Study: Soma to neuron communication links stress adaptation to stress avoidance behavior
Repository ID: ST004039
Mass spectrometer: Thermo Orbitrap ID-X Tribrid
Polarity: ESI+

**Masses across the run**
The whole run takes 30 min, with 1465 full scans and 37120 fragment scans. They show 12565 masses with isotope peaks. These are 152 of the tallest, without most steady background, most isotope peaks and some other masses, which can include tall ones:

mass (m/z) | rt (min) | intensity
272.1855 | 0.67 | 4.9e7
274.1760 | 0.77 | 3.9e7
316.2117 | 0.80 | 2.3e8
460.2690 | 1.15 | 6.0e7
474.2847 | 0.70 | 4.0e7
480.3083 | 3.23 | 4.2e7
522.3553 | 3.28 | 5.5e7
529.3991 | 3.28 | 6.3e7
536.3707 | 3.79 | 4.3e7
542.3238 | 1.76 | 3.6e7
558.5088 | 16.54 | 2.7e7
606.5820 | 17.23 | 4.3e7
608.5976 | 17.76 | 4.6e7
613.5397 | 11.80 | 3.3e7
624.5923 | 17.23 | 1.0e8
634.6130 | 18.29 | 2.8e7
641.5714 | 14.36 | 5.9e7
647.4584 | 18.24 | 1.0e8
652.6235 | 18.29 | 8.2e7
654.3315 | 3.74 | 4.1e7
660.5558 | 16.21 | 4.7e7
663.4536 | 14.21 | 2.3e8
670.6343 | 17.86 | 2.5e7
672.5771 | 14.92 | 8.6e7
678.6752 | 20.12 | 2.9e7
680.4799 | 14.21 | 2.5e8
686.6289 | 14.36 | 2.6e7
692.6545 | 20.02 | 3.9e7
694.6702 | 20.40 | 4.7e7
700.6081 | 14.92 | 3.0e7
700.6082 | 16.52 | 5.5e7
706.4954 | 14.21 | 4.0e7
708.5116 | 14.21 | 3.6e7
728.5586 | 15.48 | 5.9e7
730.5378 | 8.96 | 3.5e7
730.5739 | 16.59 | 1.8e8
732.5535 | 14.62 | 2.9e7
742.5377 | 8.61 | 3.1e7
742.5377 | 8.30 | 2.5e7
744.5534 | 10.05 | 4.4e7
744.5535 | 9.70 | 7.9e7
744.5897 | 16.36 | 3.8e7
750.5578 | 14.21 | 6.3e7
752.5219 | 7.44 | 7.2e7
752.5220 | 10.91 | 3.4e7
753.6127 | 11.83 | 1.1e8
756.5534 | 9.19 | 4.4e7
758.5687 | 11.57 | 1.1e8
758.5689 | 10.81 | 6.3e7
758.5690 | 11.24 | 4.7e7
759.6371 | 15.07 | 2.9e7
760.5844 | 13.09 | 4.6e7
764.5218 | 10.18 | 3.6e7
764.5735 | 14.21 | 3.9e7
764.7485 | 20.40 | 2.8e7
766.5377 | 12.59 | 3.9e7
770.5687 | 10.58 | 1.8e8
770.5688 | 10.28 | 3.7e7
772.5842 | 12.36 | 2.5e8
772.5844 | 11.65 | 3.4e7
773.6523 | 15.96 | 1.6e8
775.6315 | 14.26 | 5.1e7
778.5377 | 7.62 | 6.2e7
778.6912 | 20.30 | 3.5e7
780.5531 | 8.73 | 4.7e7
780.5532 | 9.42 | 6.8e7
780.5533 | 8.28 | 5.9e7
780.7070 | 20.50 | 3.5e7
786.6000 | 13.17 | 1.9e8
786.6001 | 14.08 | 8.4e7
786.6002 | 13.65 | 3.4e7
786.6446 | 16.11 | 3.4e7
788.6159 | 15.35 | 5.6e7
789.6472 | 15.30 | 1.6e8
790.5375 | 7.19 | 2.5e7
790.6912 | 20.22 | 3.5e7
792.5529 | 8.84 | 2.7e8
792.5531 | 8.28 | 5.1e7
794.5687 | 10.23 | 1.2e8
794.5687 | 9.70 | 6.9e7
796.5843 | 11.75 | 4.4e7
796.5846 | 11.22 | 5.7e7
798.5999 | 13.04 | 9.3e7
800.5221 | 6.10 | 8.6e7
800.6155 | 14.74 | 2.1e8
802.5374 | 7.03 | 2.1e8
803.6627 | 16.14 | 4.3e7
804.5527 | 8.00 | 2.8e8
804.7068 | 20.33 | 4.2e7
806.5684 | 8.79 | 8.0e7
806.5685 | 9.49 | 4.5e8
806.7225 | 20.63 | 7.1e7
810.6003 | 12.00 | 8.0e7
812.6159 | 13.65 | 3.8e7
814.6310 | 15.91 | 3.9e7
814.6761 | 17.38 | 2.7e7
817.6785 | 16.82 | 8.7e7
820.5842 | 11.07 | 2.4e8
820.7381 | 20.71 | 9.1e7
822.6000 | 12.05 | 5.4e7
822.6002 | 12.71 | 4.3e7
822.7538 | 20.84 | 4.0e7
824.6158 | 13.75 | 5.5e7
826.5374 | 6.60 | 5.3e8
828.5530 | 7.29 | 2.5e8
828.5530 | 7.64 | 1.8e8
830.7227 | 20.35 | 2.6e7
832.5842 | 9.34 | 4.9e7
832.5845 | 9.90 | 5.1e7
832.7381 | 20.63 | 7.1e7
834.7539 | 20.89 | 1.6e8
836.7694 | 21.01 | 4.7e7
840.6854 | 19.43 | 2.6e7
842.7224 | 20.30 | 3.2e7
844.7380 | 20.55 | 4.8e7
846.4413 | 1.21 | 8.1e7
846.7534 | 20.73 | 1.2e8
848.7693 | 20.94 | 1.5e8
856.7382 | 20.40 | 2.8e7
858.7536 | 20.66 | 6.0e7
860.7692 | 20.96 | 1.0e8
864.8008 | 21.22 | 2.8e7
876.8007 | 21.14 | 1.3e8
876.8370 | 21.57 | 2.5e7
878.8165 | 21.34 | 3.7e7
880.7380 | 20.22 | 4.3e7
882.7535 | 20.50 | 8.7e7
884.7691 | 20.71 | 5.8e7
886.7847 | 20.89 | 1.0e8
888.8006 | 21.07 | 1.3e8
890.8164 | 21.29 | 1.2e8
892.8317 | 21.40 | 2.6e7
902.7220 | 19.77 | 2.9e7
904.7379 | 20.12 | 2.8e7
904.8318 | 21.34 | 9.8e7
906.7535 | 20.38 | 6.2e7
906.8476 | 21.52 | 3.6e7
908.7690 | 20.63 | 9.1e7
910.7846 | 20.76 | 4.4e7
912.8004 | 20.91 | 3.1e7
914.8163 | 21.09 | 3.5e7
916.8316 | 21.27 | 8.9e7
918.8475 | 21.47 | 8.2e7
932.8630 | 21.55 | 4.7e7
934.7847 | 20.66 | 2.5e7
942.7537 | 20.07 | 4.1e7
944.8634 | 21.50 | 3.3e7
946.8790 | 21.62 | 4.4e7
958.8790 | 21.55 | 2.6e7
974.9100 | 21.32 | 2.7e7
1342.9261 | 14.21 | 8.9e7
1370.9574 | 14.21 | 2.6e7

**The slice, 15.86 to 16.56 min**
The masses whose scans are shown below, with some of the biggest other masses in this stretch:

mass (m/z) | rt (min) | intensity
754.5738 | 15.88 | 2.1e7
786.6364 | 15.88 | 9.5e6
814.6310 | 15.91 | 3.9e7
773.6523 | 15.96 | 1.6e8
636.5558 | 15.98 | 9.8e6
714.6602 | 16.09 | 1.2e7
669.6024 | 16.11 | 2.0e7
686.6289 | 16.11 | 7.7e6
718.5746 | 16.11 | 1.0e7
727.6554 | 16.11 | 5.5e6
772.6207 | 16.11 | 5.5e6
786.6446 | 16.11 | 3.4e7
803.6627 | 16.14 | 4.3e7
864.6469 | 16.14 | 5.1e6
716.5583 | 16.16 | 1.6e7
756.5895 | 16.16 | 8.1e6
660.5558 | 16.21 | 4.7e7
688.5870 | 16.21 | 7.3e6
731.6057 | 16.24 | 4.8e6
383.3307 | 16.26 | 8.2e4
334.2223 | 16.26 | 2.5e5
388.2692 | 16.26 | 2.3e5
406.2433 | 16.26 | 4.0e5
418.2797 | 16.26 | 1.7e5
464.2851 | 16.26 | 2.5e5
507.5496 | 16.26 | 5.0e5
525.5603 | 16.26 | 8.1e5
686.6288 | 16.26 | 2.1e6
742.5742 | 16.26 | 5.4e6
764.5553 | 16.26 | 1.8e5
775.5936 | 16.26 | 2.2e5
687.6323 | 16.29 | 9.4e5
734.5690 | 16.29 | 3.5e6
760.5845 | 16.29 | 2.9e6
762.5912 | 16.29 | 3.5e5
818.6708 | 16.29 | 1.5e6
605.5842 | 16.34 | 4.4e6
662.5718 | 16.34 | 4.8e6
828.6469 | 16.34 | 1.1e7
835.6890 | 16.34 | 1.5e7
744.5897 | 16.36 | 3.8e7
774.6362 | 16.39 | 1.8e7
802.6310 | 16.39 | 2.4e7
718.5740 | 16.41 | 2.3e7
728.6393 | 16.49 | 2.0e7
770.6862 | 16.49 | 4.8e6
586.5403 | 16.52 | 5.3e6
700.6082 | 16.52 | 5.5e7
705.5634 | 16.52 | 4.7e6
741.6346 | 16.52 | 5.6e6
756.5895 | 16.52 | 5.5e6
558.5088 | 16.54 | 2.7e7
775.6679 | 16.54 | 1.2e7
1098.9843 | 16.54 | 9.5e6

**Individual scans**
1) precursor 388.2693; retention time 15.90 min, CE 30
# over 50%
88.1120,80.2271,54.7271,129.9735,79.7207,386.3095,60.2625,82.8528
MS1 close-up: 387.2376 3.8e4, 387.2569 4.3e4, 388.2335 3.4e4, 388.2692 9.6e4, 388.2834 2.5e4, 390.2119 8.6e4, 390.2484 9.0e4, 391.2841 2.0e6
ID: Tentative composition C20H38NO6+. Much of the strong signal is not assigned to this ion.

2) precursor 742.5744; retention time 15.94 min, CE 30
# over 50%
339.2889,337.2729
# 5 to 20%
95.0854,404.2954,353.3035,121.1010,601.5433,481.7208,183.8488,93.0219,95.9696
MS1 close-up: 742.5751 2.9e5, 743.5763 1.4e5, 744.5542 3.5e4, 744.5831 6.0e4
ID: Tentative composition C42H81NO7P+.
Peak formulas, by exact mass:
- m/z 95.0854 C7H11+
- m/z 121.1010 C9H13+
- m/z 337.2729 C21H37O3+
- m/z 339.2889 C21H39O3+
- m/z 353.3035 C22H41O3+
- m/z 601.5433 C39H71NO3+•

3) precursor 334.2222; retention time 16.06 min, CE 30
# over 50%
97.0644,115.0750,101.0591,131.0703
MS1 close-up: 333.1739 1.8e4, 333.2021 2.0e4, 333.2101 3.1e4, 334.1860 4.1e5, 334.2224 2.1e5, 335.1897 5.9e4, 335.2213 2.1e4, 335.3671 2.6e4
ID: Tentative composition C16H32NO6+. The spectrum may be mixed.
Peak formulas, by exact mass:
- m/z 97.0644 C6H9O+
- m/z 101.0591 C5H9O2+
- m/z 115.0750 C6H11O2+
- m/z 131.0703 C6H11O3+

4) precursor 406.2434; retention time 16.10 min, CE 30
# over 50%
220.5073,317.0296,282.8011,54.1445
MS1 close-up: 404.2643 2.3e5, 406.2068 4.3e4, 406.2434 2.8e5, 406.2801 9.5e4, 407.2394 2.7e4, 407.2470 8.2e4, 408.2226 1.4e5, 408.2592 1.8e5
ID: Tentative composition C19H36NO8+. This scan alone may not settle the call. Much of the strong signal is not assigned to this ion.

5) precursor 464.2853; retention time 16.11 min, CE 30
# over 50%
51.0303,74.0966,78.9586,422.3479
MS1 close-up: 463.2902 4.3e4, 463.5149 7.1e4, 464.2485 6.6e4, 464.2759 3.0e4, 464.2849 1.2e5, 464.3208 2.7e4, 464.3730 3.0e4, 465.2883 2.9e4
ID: Tentative composition C22H42NO9+. This ion alone may not settle the call. The spectrum may be mixed.

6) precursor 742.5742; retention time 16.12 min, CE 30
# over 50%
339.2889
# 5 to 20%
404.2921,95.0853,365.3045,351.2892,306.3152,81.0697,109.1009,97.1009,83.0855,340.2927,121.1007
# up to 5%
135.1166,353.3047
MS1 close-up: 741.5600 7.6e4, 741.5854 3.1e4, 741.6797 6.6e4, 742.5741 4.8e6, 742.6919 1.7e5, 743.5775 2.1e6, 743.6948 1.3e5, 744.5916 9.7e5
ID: Tentative composition C42H81NO7P+.
Peak formulas, by exact mass:
- m/z 81.0697 C6H9+
- m/z 83.0855 C6H11+
- m/z 95.0853 C7H11+
- m/z 97.1009 C7H13+
- m/z 109.1009 C8H13+
- m/z 121.1007 C9H13+
- m/z 135.1166 C10H15+
- m/z 306.3152 C21H40N+
- m/z 339.2889 C21H39O3+
- m/z 351.2892 C22H39O3+
- m/z 353.3047 C22H41O3+
- m/z 365.3045 C23H41O3+
- m/z 404.2921 C21H43NO4P+

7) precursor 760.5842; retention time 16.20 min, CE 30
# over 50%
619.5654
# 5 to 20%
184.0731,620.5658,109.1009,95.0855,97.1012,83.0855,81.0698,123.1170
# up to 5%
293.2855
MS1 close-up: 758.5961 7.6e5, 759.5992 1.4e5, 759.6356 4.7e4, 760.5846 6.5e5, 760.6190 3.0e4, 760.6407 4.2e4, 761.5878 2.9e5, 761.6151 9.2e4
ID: The ion is C42H83NO8P+. Class: Glycerophospholipids.
Peak formulas, by exact mass:
- m/z 81.0698 C6H9+
- m/z 83.0855 C6H11+
- m/z 95.0855 C7H11+
- m/z 97.1012 C7H13+
- m/z 109.1009 C8H13+
- m/z 123.1170 C9H15+
- m/z 184.0731 C5H15NO4P+
- m/z 619.5654 C40H75O4+

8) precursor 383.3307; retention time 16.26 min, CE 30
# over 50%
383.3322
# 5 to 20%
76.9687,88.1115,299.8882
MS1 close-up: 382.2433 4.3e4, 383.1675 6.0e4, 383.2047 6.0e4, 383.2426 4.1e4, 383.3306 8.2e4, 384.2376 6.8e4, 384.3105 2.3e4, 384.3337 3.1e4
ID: Tentative composition C27H43O+. This scan alone may not settle the call. The spectrum may be mixed.

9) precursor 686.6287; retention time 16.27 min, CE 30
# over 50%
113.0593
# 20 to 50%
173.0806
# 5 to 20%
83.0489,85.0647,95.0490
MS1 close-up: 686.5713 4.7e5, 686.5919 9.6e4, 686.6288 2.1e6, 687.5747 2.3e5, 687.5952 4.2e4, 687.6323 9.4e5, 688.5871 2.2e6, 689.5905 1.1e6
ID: Tentative composition C41H84NO6+. This ion alone may not settle the call.
Peak formulas, by exact mass:
- m/z 83.0489 C5H7O+
- m/z 85.0647 C5H9O+
- m/z 95.0490 C6H7O+
- m/z 113.0593 C6H9O2+
- m/z 173.0806 C8H13O4+

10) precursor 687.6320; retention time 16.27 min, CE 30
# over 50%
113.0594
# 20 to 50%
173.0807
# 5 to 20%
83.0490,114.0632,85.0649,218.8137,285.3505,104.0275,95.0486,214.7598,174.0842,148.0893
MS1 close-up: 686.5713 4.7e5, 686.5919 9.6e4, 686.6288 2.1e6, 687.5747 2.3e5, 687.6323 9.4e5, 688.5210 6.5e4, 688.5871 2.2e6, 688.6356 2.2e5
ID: Candidate ion formulas, none certain: C42H87O4S+ 0.12. Fragments with one fitting formula: 173.0807 C8H13O4+, 113.0594 C6H9O2+, 95.0486 C6H7O+, 85.0649 C5H9O+, 83.0490 C5H7O+.

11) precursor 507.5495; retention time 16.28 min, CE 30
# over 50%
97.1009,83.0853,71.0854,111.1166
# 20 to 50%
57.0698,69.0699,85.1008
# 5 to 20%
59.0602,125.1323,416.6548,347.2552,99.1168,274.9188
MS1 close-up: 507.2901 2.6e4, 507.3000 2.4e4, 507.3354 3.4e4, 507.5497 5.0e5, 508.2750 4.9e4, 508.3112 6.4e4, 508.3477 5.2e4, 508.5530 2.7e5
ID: Tentative composition C35H71O+.
Structure candidates for C35H70O [M+H]+, most likely first:
- 6-pentatriacontanone, CCCCCCCCCCCCCCCCCCCCCCCCCCCCCC(=O)CCCCC: 5%
- 18-pentatriacontanone, CCCCCCCCCCCCCCCCCC(=O)CCCCCCCCCCCCCCCCC: 4%
- pentatriacontan-16-one, CCCCCCCCCCCCCCCCCCCC(=O)CCCCCCCCCCCCCCC: 4%
- pentatriacontan-8-one, CCCCCCCCCCCCCCCCCCCCCCCCCCCC(=O)CCCCCCC: 4%
- none of these: 83%
Peak formulas, by exact mass:
- m/z 57.0698 C4H9+
- m/z 69.0699 C5H9+
- m/z 71.0854 C5H11+
- m/z 83.0853 C6H11+
- m/z 85.1008 C6H13+
- m/z 97.1009 C7H13+
- m/z 99.1168 C7H15+
- m/z 111.1166 C8H15+
- m/z 125.1323 C9H17+

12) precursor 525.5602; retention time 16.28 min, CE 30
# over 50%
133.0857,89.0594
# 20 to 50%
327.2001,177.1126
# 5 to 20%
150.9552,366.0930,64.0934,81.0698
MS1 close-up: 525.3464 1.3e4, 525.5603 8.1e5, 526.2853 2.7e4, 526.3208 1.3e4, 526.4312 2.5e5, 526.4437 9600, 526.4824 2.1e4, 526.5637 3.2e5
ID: Fragments with one fitting formula: 133.0857 C6H13O3+, 89.0594 C4H9O2+, 81.0698 C6H9+. Often a marker: 133.0857 (polyethylene glycol unit), 89.0594 (polyethylene glycol unit); isomers are possible.

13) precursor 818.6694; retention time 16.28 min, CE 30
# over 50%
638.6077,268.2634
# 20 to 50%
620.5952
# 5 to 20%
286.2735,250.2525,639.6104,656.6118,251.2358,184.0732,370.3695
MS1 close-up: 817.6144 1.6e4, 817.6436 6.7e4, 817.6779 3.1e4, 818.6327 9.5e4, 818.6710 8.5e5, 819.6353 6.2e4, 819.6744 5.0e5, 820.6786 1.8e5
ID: [M+H]+ of HexCer 40:0;O4, C46H91NO10.
Peak formulas, by exact mass:
- m/z 250.2525 C17H32N+
- m/z 251.2358 C17H31O+
- m/z 268.2634 C17H34NO+
- m/z 286.2735 C17H36NO2+
- m/z 620.5952 C40H78NO3+
- m/z 638.6077 C40H80NO4+

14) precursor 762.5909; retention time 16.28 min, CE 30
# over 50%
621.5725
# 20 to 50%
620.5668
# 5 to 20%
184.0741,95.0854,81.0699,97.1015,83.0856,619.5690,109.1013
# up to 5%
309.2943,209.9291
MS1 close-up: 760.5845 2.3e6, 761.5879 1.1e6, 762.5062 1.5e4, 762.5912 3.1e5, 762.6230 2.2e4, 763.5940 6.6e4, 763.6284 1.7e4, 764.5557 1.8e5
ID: Tentative composition C42H83NO8P+. What was isolated is the M+2 isotope of that ion.

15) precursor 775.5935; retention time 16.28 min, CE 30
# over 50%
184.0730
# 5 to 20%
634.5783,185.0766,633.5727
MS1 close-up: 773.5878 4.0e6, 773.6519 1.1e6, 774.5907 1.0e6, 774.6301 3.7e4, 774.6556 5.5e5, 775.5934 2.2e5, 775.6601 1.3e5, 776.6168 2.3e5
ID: Tentative composition C42H84N2O8P+. This ion alone may not settle the call.
Peak formulas, by exact mass:
- m/z 184.0730 C5H15NO4P+

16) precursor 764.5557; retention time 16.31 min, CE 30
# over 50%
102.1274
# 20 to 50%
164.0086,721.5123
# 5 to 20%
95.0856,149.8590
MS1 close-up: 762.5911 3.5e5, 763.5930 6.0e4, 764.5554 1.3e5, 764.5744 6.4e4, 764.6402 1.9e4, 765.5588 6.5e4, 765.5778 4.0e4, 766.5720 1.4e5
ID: Tentative composition C42H80NNaO7P+.
Peak formulas, by exact mass:
- m/z 95.0856 C7H11+
- m/z 102.1274 C6H16N+
- m/z 164.0086 C2H8NNaO4P+
- m/z 721.5123 C40H75NaO7P+

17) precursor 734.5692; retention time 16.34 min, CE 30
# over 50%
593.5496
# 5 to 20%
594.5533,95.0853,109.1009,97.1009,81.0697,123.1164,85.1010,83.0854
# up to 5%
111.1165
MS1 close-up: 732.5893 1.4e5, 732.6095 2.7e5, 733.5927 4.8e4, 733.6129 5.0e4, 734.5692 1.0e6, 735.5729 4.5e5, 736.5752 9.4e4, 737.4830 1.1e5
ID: Fragments are those of a phosphatidylethanolamine. Mass fits PE 35:0, C40H80NO8P, as [M+H]+. Sum composition; the individual chains are not resolved.
Peak formulas, by exact mass:
- m/z 81.0697 C6H9+
- m/z 83.0854 C6H11+
- m/z 85.1010 C6H13+
- m/z 95.0853 C7H11+
- m/z 97.1009 C7H13+
- m/z 109.1009 C8H13+
- m/z 111.1165 C8H15+
- m/z 123.1164 C9H15+
- m/z 593.5496 C38H73O4+

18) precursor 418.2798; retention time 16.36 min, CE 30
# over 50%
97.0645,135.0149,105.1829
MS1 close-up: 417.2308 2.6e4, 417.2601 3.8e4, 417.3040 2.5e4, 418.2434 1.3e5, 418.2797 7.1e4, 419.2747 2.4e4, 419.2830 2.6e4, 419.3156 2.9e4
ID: Tentative composition C21H40NO7+. This scan alone may not settle the call. The spectrum may be mixed.

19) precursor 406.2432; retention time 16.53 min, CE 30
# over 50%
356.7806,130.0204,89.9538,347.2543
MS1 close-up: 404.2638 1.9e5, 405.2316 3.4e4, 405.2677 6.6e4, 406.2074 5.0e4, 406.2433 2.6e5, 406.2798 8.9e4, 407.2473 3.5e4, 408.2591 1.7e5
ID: Tentative composition C19H36NO8+. This scan alone may not settle the call. Much of the strong signal is not assigned to this ion.

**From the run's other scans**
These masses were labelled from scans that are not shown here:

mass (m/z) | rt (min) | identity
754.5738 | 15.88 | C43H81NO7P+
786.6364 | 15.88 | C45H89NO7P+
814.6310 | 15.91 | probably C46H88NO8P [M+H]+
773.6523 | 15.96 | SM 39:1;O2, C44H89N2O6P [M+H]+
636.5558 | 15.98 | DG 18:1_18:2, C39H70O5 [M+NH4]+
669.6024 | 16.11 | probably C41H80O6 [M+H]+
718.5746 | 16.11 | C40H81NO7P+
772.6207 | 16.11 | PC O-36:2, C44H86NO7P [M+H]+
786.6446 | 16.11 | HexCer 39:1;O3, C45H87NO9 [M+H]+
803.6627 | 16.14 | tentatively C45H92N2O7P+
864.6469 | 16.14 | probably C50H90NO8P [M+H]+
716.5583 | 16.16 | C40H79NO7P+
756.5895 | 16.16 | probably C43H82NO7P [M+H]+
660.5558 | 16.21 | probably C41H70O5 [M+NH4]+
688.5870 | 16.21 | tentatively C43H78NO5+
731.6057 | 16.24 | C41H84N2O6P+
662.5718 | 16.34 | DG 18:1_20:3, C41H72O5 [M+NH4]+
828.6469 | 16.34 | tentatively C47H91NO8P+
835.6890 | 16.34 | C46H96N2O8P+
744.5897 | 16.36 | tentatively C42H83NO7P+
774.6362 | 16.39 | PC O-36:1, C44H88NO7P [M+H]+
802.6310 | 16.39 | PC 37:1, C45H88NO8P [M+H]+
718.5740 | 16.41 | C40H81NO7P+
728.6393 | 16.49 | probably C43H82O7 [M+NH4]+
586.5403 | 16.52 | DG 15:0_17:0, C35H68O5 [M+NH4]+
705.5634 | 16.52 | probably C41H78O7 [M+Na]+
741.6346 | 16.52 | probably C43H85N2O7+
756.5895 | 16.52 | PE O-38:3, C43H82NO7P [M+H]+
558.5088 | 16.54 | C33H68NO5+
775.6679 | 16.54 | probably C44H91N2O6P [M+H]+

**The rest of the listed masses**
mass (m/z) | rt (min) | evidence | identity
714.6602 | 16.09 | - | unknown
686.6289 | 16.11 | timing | probably [M+NH4]+ of the molecule that gives 669.6024 (C41H80O6)
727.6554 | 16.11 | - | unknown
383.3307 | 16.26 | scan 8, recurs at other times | tentatively C27H43O+ (the spectrum may be mixed) (perhaps background, or a peak's tail)
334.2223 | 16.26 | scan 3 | tentatively C16H32NO6+ (the spectrum may be mixed)
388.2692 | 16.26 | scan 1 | tentatively C20H38NO6+ (the spectrum may be mixed)
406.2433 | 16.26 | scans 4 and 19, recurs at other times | tentatively C19H36NO8+ (the spectrum may be mixed) (perhaps background, or a peak's tail)
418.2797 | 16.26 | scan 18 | tentatively C21H40NO7+ (the spectrum may be mixed)
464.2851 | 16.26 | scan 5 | tentatively C22H42NO9+ (the spectrum may be mixed)
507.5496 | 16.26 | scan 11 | tentatively C35H71O+
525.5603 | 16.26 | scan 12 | unknown
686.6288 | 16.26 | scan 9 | tentatively C41H84NO6+
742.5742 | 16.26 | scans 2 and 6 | tentatively C42H81NO7P+
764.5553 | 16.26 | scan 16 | tentatively C42H80NNaO7P+
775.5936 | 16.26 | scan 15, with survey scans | probably an isotope peak of 772.5844, and not the ion that its scan alone suggests
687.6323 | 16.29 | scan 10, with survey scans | probably an isotope peak of 686.6288
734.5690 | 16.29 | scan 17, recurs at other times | PE 35:0, C40H80NO8P [M+H]+ (perhaps background, or a peak's tail)
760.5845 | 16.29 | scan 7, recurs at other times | C42H83NO8P+ (perhaps background, or a peak's tail)
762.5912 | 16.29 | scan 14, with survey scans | probably an isotope peak of 760.5845
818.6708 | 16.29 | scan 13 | HexCer 40:0;O4, C46H91NO10 [M+H]+
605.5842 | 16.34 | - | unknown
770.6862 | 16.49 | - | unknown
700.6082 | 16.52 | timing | probably [M+NH4]+ of the molecule that gives 705.5634 (C41H78O7)
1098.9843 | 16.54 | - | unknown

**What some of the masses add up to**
- At 16.11 min, 2 masses probably come from one molecule, C41H80O6: 669.6024 [M+H]+ and 686.6289 [M+NH4]+.
- At 16.52 min, 2 masses probably come from one molecule, C41H78O7: 705.5634 [M+Na]+ and 700.6082 [M+NH4]+.